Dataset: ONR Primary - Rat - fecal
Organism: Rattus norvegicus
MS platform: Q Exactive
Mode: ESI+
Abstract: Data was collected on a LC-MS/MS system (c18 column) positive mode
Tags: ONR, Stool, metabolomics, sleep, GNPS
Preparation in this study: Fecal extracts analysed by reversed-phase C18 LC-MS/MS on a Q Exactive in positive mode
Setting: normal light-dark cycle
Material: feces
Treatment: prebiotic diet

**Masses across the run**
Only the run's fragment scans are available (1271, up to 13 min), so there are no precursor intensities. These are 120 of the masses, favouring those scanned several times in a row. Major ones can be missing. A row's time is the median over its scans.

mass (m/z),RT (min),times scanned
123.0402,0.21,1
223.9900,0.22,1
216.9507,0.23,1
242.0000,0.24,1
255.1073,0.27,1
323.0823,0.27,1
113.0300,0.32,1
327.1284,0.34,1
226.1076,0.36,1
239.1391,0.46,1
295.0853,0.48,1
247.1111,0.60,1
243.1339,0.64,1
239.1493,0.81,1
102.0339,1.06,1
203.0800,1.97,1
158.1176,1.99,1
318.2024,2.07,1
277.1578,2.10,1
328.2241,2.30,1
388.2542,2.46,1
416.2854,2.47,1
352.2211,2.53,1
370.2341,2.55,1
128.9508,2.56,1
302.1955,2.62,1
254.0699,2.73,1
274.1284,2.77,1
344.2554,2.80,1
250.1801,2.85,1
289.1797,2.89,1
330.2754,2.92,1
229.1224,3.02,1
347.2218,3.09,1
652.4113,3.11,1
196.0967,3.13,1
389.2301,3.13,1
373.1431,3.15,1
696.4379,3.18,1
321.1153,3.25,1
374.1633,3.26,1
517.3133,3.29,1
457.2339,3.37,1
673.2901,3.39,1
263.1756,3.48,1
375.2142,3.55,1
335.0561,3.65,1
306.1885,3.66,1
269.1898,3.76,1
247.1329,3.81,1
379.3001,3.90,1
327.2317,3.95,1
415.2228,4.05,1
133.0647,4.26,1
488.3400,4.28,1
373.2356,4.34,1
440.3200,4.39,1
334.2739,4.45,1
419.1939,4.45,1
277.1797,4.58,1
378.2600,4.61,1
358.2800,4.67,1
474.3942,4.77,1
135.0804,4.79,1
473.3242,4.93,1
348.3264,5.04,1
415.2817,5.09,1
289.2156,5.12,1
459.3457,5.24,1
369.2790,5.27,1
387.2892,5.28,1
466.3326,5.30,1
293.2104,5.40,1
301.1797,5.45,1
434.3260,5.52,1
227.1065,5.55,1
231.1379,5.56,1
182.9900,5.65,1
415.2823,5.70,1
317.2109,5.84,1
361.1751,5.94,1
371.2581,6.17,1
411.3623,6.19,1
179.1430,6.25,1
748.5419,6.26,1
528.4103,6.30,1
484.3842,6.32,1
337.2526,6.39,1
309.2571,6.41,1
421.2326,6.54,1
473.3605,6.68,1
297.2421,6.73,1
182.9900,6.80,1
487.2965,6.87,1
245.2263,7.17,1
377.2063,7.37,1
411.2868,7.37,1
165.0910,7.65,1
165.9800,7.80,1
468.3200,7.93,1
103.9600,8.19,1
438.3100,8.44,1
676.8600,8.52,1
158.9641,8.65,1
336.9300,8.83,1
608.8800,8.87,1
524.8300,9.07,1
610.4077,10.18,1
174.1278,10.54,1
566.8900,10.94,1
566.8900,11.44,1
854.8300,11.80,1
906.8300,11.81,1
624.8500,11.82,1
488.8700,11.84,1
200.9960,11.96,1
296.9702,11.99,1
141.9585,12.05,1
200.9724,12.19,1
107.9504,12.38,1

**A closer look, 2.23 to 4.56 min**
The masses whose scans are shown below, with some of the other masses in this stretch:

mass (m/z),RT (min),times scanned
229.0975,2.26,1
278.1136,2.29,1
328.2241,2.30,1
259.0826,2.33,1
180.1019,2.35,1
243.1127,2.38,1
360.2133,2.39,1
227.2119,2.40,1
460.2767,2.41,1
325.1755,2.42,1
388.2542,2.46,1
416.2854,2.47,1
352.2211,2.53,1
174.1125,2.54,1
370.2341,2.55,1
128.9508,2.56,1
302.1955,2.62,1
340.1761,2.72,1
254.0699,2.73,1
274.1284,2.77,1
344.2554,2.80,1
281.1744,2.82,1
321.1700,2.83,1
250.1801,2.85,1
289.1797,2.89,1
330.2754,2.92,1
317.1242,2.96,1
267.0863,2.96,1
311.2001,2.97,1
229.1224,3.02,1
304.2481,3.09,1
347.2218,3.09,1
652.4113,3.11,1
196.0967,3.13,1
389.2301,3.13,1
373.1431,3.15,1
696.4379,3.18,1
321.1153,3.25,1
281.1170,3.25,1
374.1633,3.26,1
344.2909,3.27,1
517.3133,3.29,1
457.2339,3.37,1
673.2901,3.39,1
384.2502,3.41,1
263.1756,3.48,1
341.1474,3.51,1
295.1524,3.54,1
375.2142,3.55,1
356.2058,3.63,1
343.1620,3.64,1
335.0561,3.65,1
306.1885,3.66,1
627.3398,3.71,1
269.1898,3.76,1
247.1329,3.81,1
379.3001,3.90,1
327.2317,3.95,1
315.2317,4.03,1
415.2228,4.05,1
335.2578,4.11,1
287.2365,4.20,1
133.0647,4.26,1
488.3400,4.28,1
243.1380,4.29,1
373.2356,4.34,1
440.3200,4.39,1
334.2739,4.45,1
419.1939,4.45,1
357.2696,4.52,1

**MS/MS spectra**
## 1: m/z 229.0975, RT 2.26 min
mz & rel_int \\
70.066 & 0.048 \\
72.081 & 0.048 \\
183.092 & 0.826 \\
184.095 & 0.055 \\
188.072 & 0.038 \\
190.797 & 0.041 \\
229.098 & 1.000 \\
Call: Ion formula probably C13H13N2O2+. Confidence 0.76.
Structure candidates for C13H12N2O2 [M+H]+, most likely first: CC1=NC(C(=O)O)Cc2c1[nH]c1ccccc21, p=0.32; something else, p=0.68
Peak formulas, by exact mass: m/z 229.098 precursor; m/z 188.072 C11H10NO2+ loss of C2H3N; m/z 183.092 C12H11N2+ loss of CH2O2; m/z 70.066 C4H8N+

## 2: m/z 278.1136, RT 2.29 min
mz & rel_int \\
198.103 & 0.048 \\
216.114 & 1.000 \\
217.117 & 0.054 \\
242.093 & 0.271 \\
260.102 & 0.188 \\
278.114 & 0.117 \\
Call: Likely formula C13H15N3O4 ([M+H]+, ion C13H16N3O4+). Confidence 0.72.
Peak formulas, by exact mass: m/z 278.114 precursor; m/z 260.102 C13H14N3O3+ loss of H2O; m/z 242.093 C13H12N3O2+ loss of 2 H2O; m/z 216.114 C12H14N3O+ loss of CH2O3; m/z 198.103 C12H12N3+ loss of CH4O4

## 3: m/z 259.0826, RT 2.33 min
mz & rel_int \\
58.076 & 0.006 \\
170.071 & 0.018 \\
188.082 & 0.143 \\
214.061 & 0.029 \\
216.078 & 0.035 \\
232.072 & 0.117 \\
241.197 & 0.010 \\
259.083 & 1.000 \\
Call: Likely formula C12H10N4O3 ([M+H]+, ion C12H11N4O3+). Confidence 0.98.
Structure candidates for C12H10N4O3 [M+H]+, most likely first: 8-methoxy-7-methyl-1H-benzo[g]pteridine-2,4-dione, COc1cc2nc3[nH]c(=O)[nH]c(=O)c3nc2cc1C, p=0.10; 11-hydroxylumichrome, Cc1cc2nc3[nH]c(=O)[nH]c(=O)c3nc2cc1CO, p=0.07; something else, p=0.83
Peak formulas, by exact mass: m/z 259.083 precursor; m/z 232.072 C11H10N3O3+ loss of HCN; m/z 216.078 C11H10N3O2+ loss of HNCO; m/z 214.061 C11H8N3O2+ loss of CH3NO; m/z 188.082 C10H10N3O+ loss of C2HNO2; m/z 170.071 C10H8N3+ loss of C2H3NO3

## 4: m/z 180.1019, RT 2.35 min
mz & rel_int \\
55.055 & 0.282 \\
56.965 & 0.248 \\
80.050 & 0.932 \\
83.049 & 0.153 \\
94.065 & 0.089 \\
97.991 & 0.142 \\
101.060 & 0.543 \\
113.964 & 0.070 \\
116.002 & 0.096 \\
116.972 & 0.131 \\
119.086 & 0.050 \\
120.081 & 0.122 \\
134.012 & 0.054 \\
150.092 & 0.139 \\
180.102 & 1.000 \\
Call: Ion formula C10H14NO2+; adduct and structure open. Confidence 1.00.
Structure candidates for C10H14NO2 [M]+, most likely first: carboxybutylpyridinium, O=C(O)CCCC[n+]1ccccc1, p=0.29; something else, p=0.71
Peak formulas, by exact mass: m/z 180.102 precursor; m/z 150.092 C9H12NO+ loss of CH2O; m/z 120.081 C8H10N+ loss of C2H4O2; m/z 119.086 C9H11+ loss of CH3NO2; m/z 101.060 C5H9O2+ loss of C5H5N; m/z 94.065 C6H8N+ loss of C4H6O2; m/z 83.049 C5H7O+ loss of C5H7NO; m/z 80.050 C5H6N+; m/z 55.055 C4H7+

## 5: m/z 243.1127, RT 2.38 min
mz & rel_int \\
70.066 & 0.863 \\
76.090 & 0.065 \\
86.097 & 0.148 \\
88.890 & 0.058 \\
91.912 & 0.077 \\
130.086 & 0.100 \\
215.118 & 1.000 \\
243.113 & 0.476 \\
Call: Likely formula C14H14N2O2 ([M+H]+, ion C14H15N2O2+). Confidence 0.86.
Structure candidates, most likely first: O=C1NC(=Cc2ccccc2)C(=O)N2CCCC12 as [M+H]+, p=0.50; O=C1NC(C(O)c2ccccc2)C(=O)N2CCCC12 as [M+H-H2O]+, p=0.07; cyclo(tyrosyl-prolyl), O=C1NC(Cc2ccc(O)cc2)C(=O)N2CCCC12 as [M+H-H2O]+, p=0.06; Penicillatide B, O=C1NC(O)(Cc2ccccc2)C(=O)N2CCCC12 as [M+H-H2O]+, p=0.04; cyclo(-L-Phe-D-6-Hyp), O=C1C(Cc2ccccc2)N=C(O)C2(O)CCCN12 as [M+H-H2O]+, p=0.03; something else, p=0.30
Peak formulas, by exact mass: m/z 243.113 precursor; m/z 215.118 C13H15N2O+ loss of CO; m/z 70.066 C4H8N+

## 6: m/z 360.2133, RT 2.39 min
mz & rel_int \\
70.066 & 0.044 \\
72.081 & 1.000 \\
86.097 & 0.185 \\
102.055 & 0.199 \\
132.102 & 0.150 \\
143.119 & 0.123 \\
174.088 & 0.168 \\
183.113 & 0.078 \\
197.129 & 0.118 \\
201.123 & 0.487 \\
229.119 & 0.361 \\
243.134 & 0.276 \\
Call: Likely formula C16H29N3O6 ([M+H]+, ion C16H30N3O6+). Confidence 0.99.
Peak formulas, by exact mass: m/z 243.134 C11H19N2O4+; m/z 229.119 C10H17N2O4+; m/z 201.123 C9H17N2O3+; m/z 197.129 C10H17N2O2+; m/z 183.113 C9H15N2O2+; m/z 174.088 C6H12N3O3+; m/z 143.119 C7H15N2O+; m/z 132.102 C6H14NO2+; m/z 102.055 C4H8NO2+; m/z 86.097 C5H12N+; m/z 72.081 C4H10N+; m/z 70.066 C4H8N+

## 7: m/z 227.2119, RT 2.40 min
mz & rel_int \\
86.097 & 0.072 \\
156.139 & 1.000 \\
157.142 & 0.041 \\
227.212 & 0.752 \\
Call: Ion formula C13H27N2O+; adduct and structure open. Confidence 0.99.
Peak formulas, by exact mass: m/z 227.212 precursor; m/z 156.139 C9H18NO+ loss of C4H9N; m/z 86.097 C5H12N+

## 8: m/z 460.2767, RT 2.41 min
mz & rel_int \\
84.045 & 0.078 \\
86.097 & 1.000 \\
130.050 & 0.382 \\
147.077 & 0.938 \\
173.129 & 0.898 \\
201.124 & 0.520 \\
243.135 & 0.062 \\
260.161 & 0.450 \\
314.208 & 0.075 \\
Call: Likely formula C20H37N5O7 ([M+H]+, ion C20H38N5O7+). Confidence 1.00.
Peak formulas, by exact mass: m/z 314.208 C15H28N3O4+; m/z 260.161 C11H22N3O4+; m/z 243.135 C11H19N2O4+; m/z 201.124 C9H17N2O3+; m/z 173.129 C8H17N2O2+; m/z 147.077 C5H11N2O3+; m/z 130.050 C5H8NO3+; m/z 86.097 C5H12N+; m/z 84.045 C4H6NO+

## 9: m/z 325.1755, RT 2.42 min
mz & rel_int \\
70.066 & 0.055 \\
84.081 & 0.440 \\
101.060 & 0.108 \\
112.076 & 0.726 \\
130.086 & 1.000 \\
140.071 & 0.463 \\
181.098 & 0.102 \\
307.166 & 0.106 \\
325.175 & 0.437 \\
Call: Ion formula probably C16H25N2O5+. Confidence 0.63.
Peak formulas, by exact mass: m/z 325.175 precursor; m/z 307.166 C16H23N2O4+ loss of H2O; m/z 181.098 C9H13N2O2+; m/z 140.071 C7H10NO2+; m/z 130.086 C6H12NO2+; m/z 112.076 C6H10NO+; m/z 101.060 C5H9O2+; m/z 84.081 C5H10N+; m/z 70.066 C4H8N+

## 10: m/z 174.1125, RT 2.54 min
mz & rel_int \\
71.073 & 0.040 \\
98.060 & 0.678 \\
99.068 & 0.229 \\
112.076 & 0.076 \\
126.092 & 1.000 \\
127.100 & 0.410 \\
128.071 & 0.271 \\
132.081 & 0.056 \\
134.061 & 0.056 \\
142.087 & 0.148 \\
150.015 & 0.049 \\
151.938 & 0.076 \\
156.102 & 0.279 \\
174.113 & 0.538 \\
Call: Likely formula C8H15NO3 ([M+H]+, ion C8H16NO3+). Confidence 0.72.
Peak formulas, by exact mass: m/z 174.113 precursor; m/z 156.102 C8H14NO2+ loss of H2O; m/z 142.087 C7H12NO2+ loss of CH4O; m/z 128.071 C6H10NO2+ loss of C2H6O; m/z 126.092 C7H12NO+ loss of CH4O2; m/z 112.076 C6H10NO+ loss of C2H6O2; m/z 98.060 C5H8NO+ loss of C3H8O2

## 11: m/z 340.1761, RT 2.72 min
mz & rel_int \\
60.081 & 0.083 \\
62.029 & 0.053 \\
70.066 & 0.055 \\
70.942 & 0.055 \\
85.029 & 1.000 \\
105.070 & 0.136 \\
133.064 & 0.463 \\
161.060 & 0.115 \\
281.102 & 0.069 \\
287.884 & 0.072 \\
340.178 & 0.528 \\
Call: Ion formula C17H26NO6+; adduct and structure open. Confidence 1.00.
Peak formulas, by exact mass: m/z 340.178 precursor; m/z 281.102 C14H17O6+ loss of C3H9N; m/z 161.060 C10H9O2+; m/z 133.064 C9H9O+; m/z 105.070 C8H9+; m/z 85.029 C4H5O2+; m/z 70.066 C4H8N+; m/z 60.081 C3H10N+

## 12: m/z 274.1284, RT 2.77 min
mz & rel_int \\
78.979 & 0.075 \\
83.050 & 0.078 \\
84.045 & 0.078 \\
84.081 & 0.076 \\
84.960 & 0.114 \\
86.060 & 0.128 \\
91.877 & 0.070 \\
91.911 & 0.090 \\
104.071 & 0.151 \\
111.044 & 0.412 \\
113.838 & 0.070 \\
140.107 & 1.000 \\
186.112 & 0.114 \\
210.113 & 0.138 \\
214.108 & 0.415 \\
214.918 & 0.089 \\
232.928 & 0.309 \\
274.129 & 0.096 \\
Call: Ion formula C12H20NO6+; adduct and structure open. Confidence 0.93.
Peak formulas, by exact mass: m/z 274.129 precursor; m/z 214.108 C10H16NO4+ loss of C2H4O2; m/z 210.113 C11H16NO3+ loss of CH2O2 + H2O; m/z 186.112 C9H16NO3+ loss of C3H4O3; m/z 140.107 C8H14NO+; m/z 111.044 C6H7O2+; m/z 104.071 C4H10NO2+; m/z 86.060 C4H8NO+; m/z 84.081 C5H10N+; m/z 84.045 C4H6NO+; m/z 83.050 C5H7O+

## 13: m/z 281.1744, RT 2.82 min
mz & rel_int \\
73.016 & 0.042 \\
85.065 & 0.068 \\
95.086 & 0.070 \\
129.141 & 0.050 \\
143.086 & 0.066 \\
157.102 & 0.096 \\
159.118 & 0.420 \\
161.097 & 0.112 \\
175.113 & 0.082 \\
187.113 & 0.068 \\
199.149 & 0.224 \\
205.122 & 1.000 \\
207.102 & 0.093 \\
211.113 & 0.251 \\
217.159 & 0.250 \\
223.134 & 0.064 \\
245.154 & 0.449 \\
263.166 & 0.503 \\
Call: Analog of 10,12-dihydroxy-9-methyl-4,13-dimethylene-6-oxatricyclo[7.4.0.0<3,7>]tridecan- 5-one (C=C1C(=O)OC2CC3(C)C(O)CC(O)C(=C)C3CC12); mass difference +16.0313, +CH4. Formula C16H24O4, [M+H]+. The link is tentative.
Peak formulas, by exact mass: m/z 263.166 C16H23O3+ loss of H2O; m/z 245.154 C16H21O2+ loss of 2 H2O; m/z 217.159 C15H21O+ loss of CH2O2 + H2O; m/z 211.113 C15H15O+; m/z 205.122 C13H17O2+ loss of C3H8O2; m/z 199.149 C15H19+; m/z 187.113 C13H15O+; m/z 159.118 C12H15+; m/z 143.086 C11H11+

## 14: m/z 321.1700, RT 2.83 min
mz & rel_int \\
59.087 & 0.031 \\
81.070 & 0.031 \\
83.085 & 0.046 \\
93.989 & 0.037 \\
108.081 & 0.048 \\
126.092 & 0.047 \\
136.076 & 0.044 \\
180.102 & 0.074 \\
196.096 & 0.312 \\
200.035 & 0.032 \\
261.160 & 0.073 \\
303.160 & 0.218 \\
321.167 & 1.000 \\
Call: Neutral losses: H2O to 303.160. Small ions: 136.076 C8H10NO+, 126.092 C7H12NO+, 108.081 C7H10N+, 83.085 C6H11+, 81.070 C6H9+.

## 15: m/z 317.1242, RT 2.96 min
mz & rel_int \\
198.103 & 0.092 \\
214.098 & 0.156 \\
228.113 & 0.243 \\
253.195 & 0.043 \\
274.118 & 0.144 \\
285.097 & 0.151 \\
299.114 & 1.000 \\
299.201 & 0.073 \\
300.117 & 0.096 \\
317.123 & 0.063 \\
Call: Likely formula C15H16N4O4 ([M+H]+, ion C15H17N4O4+). Confidence 0.95.
Peak formulas, by exact mass: m/z 317.123 precursor; m/z 299.114 C15H15N4O3+ loss of H2O; m/z 274.118 C14H16N3O3+ loss of HNCO; m/z 228.113 C13H14N3O+ loss of C2H3NO3; m/z 214.098 C12H12N3O+; m/z 198.103 C12H12N3+

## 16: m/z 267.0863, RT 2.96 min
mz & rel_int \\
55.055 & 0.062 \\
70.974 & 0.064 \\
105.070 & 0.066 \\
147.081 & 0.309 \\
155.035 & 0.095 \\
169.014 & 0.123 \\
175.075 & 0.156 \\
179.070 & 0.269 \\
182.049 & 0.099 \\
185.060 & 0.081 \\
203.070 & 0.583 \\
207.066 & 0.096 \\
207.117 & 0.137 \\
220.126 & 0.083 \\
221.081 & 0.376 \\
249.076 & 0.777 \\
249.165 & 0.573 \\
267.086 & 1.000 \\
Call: Likely formula C13H14O6 ([M+H]+, ion C13H15O6+). Confidence 0.77.
Peak formulas, by exact mass: m/z 267.086 precursor; m/z 249.076 C13H13O5+ loss of H2O; m/z 221.081 C12H13O4+ loss of CH2O2; m/z 207.066 C11H11O4+ loss of C2H4O2; m/z 203.070 C12H11O3+ loss of CH2O2 + H2O; m/z 185.060 C12H9O2+; m/z 179.070 C10H11O3+ loss of C3H4O3; m/z 175.075 C11H11O2+ loss of C2H4O4; m/z 169.014 C7H5O5+ loss of C6H10O; m/z 155.035 C7H7O4+; m/z 147.081 C10H11O+; m/z 105.070 C8H9+; m/z 55.055 C4H7+

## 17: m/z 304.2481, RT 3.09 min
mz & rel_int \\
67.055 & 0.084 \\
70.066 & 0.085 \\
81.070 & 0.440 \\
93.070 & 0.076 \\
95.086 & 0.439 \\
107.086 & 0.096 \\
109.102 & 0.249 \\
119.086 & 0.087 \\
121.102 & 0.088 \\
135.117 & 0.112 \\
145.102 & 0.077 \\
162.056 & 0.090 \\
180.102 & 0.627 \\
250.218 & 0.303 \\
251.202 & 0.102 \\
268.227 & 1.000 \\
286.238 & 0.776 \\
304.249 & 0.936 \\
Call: Likely formula C16H33NO4 ([M+H]+, ion C16H34NO4+). Confidence 0.96.
Peak formulas, by exact mass: m/z 304.249 precursor; m/z 286.238 C16H32NO3+ loss of H2O; m/z 268.227 C16H30NO2+ loss of 2 H2O; m/z 251.202 C16H27O2+ loss of 2 H2O + NH3; m/z 145.102 C11H13+; m/z 135.117 C10H15+; m/z 121.102 C9H13+; m/z 119.086 C9H11+; m/z 109.102 C8H13+; m/z 107.086 C8H11+; m/z 95.086 C7H11+; m/z 93.070 C7H9+; m/z 81.070 C6H9+; m/z 70.066 C4H8N+; m/z 67.055 C5H7+

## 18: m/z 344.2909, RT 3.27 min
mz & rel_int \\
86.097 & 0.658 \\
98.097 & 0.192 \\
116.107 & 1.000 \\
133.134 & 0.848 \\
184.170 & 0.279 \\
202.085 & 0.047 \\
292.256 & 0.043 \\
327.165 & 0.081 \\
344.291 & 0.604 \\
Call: Likely formula C18H37N3O3 ([M+H]+, ion C18H38N3O3+). Confidence 0.93.
Peak formulas, by exact mass: m/z 344.291 precursor; m/z 184.170 C11H22NO+; m/z 133.134 C6H17N2O+; m/z 116.107 C6H14NO+; m/z 98.097 C6H12N+; m/z 86.097 C5H12N+

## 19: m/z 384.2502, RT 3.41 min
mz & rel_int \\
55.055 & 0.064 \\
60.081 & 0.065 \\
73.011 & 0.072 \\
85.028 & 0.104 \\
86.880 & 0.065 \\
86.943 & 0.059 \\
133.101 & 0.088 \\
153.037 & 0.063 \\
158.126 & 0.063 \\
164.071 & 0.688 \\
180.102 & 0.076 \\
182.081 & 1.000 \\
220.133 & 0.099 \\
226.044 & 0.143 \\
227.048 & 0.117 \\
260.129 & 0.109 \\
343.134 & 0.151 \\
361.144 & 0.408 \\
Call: Small ions: 133.101 C10H13+, 85.028 C4H5O2+, 60.081 C3H10N+, 55.055 C4H7+.

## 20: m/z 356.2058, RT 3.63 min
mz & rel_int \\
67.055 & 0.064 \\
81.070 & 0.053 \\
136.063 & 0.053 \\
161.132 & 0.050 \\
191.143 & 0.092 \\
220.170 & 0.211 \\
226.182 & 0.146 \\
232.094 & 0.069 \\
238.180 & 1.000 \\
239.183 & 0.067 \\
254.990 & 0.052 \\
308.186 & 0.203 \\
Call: Likely formula C18H29NO6 ([M+H]+, ion C18H30NO6+). Confidence 0.71.
Peak formulas, by exact mass: m/z 308.186 C17H26NO4+ loss of CH4O2; m/z 238.180 C14H24NO2+; m/z 220.170 C14H22NO+; m/z 191.143 C13H19O+; m/z 161.132 C12H17+; m/z 81.070 C6H9+; m/z 67.055 C5H7+

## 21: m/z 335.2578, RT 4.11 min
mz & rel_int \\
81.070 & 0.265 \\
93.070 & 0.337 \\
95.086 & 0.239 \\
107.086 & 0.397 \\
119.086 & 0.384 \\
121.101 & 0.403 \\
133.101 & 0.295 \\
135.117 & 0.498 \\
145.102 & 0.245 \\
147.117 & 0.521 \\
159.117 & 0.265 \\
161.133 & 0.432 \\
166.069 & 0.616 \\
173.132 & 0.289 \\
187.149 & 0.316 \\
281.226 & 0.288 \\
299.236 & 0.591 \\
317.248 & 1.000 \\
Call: [M+H]+ of C21H34O3; a weak lead is 11-Keto-pregnanediol, CC(O)C1CCC2C3CCC4CC(O)CCC4(C)C3C(=O)CC12C or something close to it. Confidence 0.62.
Structure candidates for C21H34O3 [M+H]+, most likely first: 11-Keto-pregnanediol, CC(O)C1CCC2C3CCC4CC(O)CCC4(C)C3C(=O)CC12C, p=0.10; something else, p=0.90
Peak formulas, by exact mass: m/z 317.248 C21H33O2+ loss of H2O; m/z 281.226 C21H29+ loss of 3 H2O; m/z 187.149 C14H19+; m/z 173.132 C13H17+; m/z 161.133 C12H17+; m/z 159.117 C12H15+; m/z 147.117 C11H15+; m/z 145.102 C11H13+; m/z 135.117 C10H15+; m/z 133.101 C10H13+; m/z 121.101 C9H13+; m/z 119.086 C9H11+; m/z 107.086 C8H11+; m/z 95.086 C7H11+; m/z 93.070 C7H9+; m/z 81.070 C6H9+

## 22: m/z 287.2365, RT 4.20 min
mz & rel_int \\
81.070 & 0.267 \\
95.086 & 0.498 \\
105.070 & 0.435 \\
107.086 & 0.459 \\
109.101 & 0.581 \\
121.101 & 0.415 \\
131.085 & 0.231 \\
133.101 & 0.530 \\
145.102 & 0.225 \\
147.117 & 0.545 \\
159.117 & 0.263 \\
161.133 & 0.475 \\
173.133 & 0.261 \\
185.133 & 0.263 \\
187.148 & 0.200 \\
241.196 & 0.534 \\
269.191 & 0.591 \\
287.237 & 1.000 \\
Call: Neutral losses: C2H6O to 241.196. Small ions: 173.133 C13H17+, 161.133 C12H17+, 159.117 C12H15+, 147.117 C11H15+, 145.102 C11H13+, 133.101 C10H13+, 131.085 C10H11+, 121.101 C9H13+, 109.101 C8H13+, 107.086 C8H11+, 105.070 C8H9+, 95.086 C7H11+, 81.070 C6H9+.

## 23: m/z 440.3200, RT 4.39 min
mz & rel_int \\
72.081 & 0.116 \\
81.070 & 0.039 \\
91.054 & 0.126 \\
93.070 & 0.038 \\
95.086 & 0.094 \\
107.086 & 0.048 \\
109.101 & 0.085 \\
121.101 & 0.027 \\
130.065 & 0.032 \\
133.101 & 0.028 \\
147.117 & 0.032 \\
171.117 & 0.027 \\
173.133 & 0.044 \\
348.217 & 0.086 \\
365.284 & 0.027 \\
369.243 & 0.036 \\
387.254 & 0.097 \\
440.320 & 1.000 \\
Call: Small ions: 173.133 C13H17+, 171.117 C13H15+, 147.117 C11H15+, 133.101 C10H13+, 130.065 C9H8N+, 121.101 C9H13+, 109.101 C8H13+, 107.086 C8H11+, 95.086 C7H11+, 93.070 C7H9+, 91.054 C7H7+, 81.070 C6H9+, 72.081 C4H10N+.

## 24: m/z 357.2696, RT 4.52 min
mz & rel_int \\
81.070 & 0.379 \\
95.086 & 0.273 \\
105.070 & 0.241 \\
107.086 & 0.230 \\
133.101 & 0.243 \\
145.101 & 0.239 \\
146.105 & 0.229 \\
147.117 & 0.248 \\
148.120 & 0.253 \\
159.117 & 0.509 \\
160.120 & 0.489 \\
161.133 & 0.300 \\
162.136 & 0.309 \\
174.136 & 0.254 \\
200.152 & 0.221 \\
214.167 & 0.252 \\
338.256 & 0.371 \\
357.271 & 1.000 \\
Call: Small ions: 147.117 C11H15+, 145.101 C11H13+, 133.101 C10H13+, 107.086 C8H11+, 105.070 C8H9+, 95.086 C7H11+, 81.070 C6H9+.

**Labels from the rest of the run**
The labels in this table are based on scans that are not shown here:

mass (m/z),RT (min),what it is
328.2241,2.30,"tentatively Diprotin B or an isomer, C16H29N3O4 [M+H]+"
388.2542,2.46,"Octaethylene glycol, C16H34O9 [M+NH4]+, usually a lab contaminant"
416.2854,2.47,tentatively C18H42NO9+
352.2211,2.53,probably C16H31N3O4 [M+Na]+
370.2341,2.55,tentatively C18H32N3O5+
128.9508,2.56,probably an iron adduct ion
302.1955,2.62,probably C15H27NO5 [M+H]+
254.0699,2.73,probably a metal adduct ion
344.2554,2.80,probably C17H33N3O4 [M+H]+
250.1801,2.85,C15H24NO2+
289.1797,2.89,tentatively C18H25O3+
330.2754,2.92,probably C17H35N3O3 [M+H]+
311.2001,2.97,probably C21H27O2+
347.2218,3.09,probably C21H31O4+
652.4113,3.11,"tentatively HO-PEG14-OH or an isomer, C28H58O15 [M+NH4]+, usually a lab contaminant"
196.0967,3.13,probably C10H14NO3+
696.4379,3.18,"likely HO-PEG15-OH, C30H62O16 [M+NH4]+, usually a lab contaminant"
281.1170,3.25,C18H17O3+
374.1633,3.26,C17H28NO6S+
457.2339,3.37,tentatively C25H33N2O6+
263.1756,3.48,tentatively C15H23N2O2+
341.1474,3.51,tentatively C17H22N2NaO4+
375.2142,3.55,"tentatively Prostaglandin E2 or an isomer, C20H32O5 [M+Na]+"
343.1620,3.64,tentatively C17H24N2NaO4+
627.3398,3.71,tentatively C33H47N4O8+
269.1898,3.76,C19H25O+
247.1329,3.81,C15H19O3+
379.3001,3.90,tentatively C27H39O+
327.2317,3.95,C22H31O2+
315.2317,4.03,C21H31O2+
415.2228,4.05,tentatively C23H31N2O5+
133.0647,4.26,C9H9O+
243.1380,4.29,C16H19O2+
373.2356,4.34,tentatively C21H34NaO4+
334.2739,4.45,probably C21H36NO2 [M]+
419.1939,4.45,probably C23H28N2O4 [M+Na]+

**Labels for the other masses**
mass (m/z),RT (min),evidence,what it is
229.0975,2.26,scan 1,tentatively C13H13N2O2+
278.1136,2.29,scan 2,probably C13H15N3O4 [M+H]+
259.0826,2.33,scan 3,probably C12H10N4O3 [M+H]+
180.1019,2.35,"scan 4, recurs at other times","C10H14NO2+ (perhaps background, or a peak's tail)"
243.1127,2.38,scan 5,probably C14H14N2O2 [M+H]+
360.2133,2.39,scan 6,probably C16H29N3O6 [M+H]+
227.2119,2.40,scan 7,C13H27N2O+
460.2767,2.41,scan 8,probably C20H37N5O7 [M+H]+
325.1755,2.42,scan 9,tentatively C16H25N2O5+
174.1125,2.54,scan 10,probably C8H15NO3 [M+H]+
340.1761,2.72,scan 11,C17H26NO6+
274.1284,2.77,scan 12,C12H20NO6+
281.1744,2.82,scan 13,probably C16H24O4 [M+H]+
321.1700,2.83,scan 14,no label
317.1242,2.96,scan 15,probably C15H16N4O4 [M+H]+
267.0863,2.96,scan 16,probably C13H14O6 [M+H]+
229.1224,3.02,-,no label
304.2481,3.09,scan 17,probably C16H33NO4 [M+H]+
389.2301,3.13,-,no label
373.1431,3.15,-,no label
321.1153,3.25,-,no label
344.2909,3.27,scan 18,probably C18H37N3O3 [M+H]+
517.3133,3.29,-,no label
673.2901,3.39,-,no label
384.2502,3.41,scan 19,no label
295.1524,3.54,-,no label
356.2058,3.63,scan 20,probably C18H29NO6 [M+H]+
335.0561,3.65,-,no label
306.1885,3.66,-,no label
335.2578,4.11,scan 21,"tentatively 11-Keto-pregnanediol or an isomer, C21H34O3 [M+H]+"
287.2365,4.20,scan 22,no label
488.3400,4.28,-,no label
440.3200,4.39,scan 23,no label
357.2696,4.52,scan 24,no label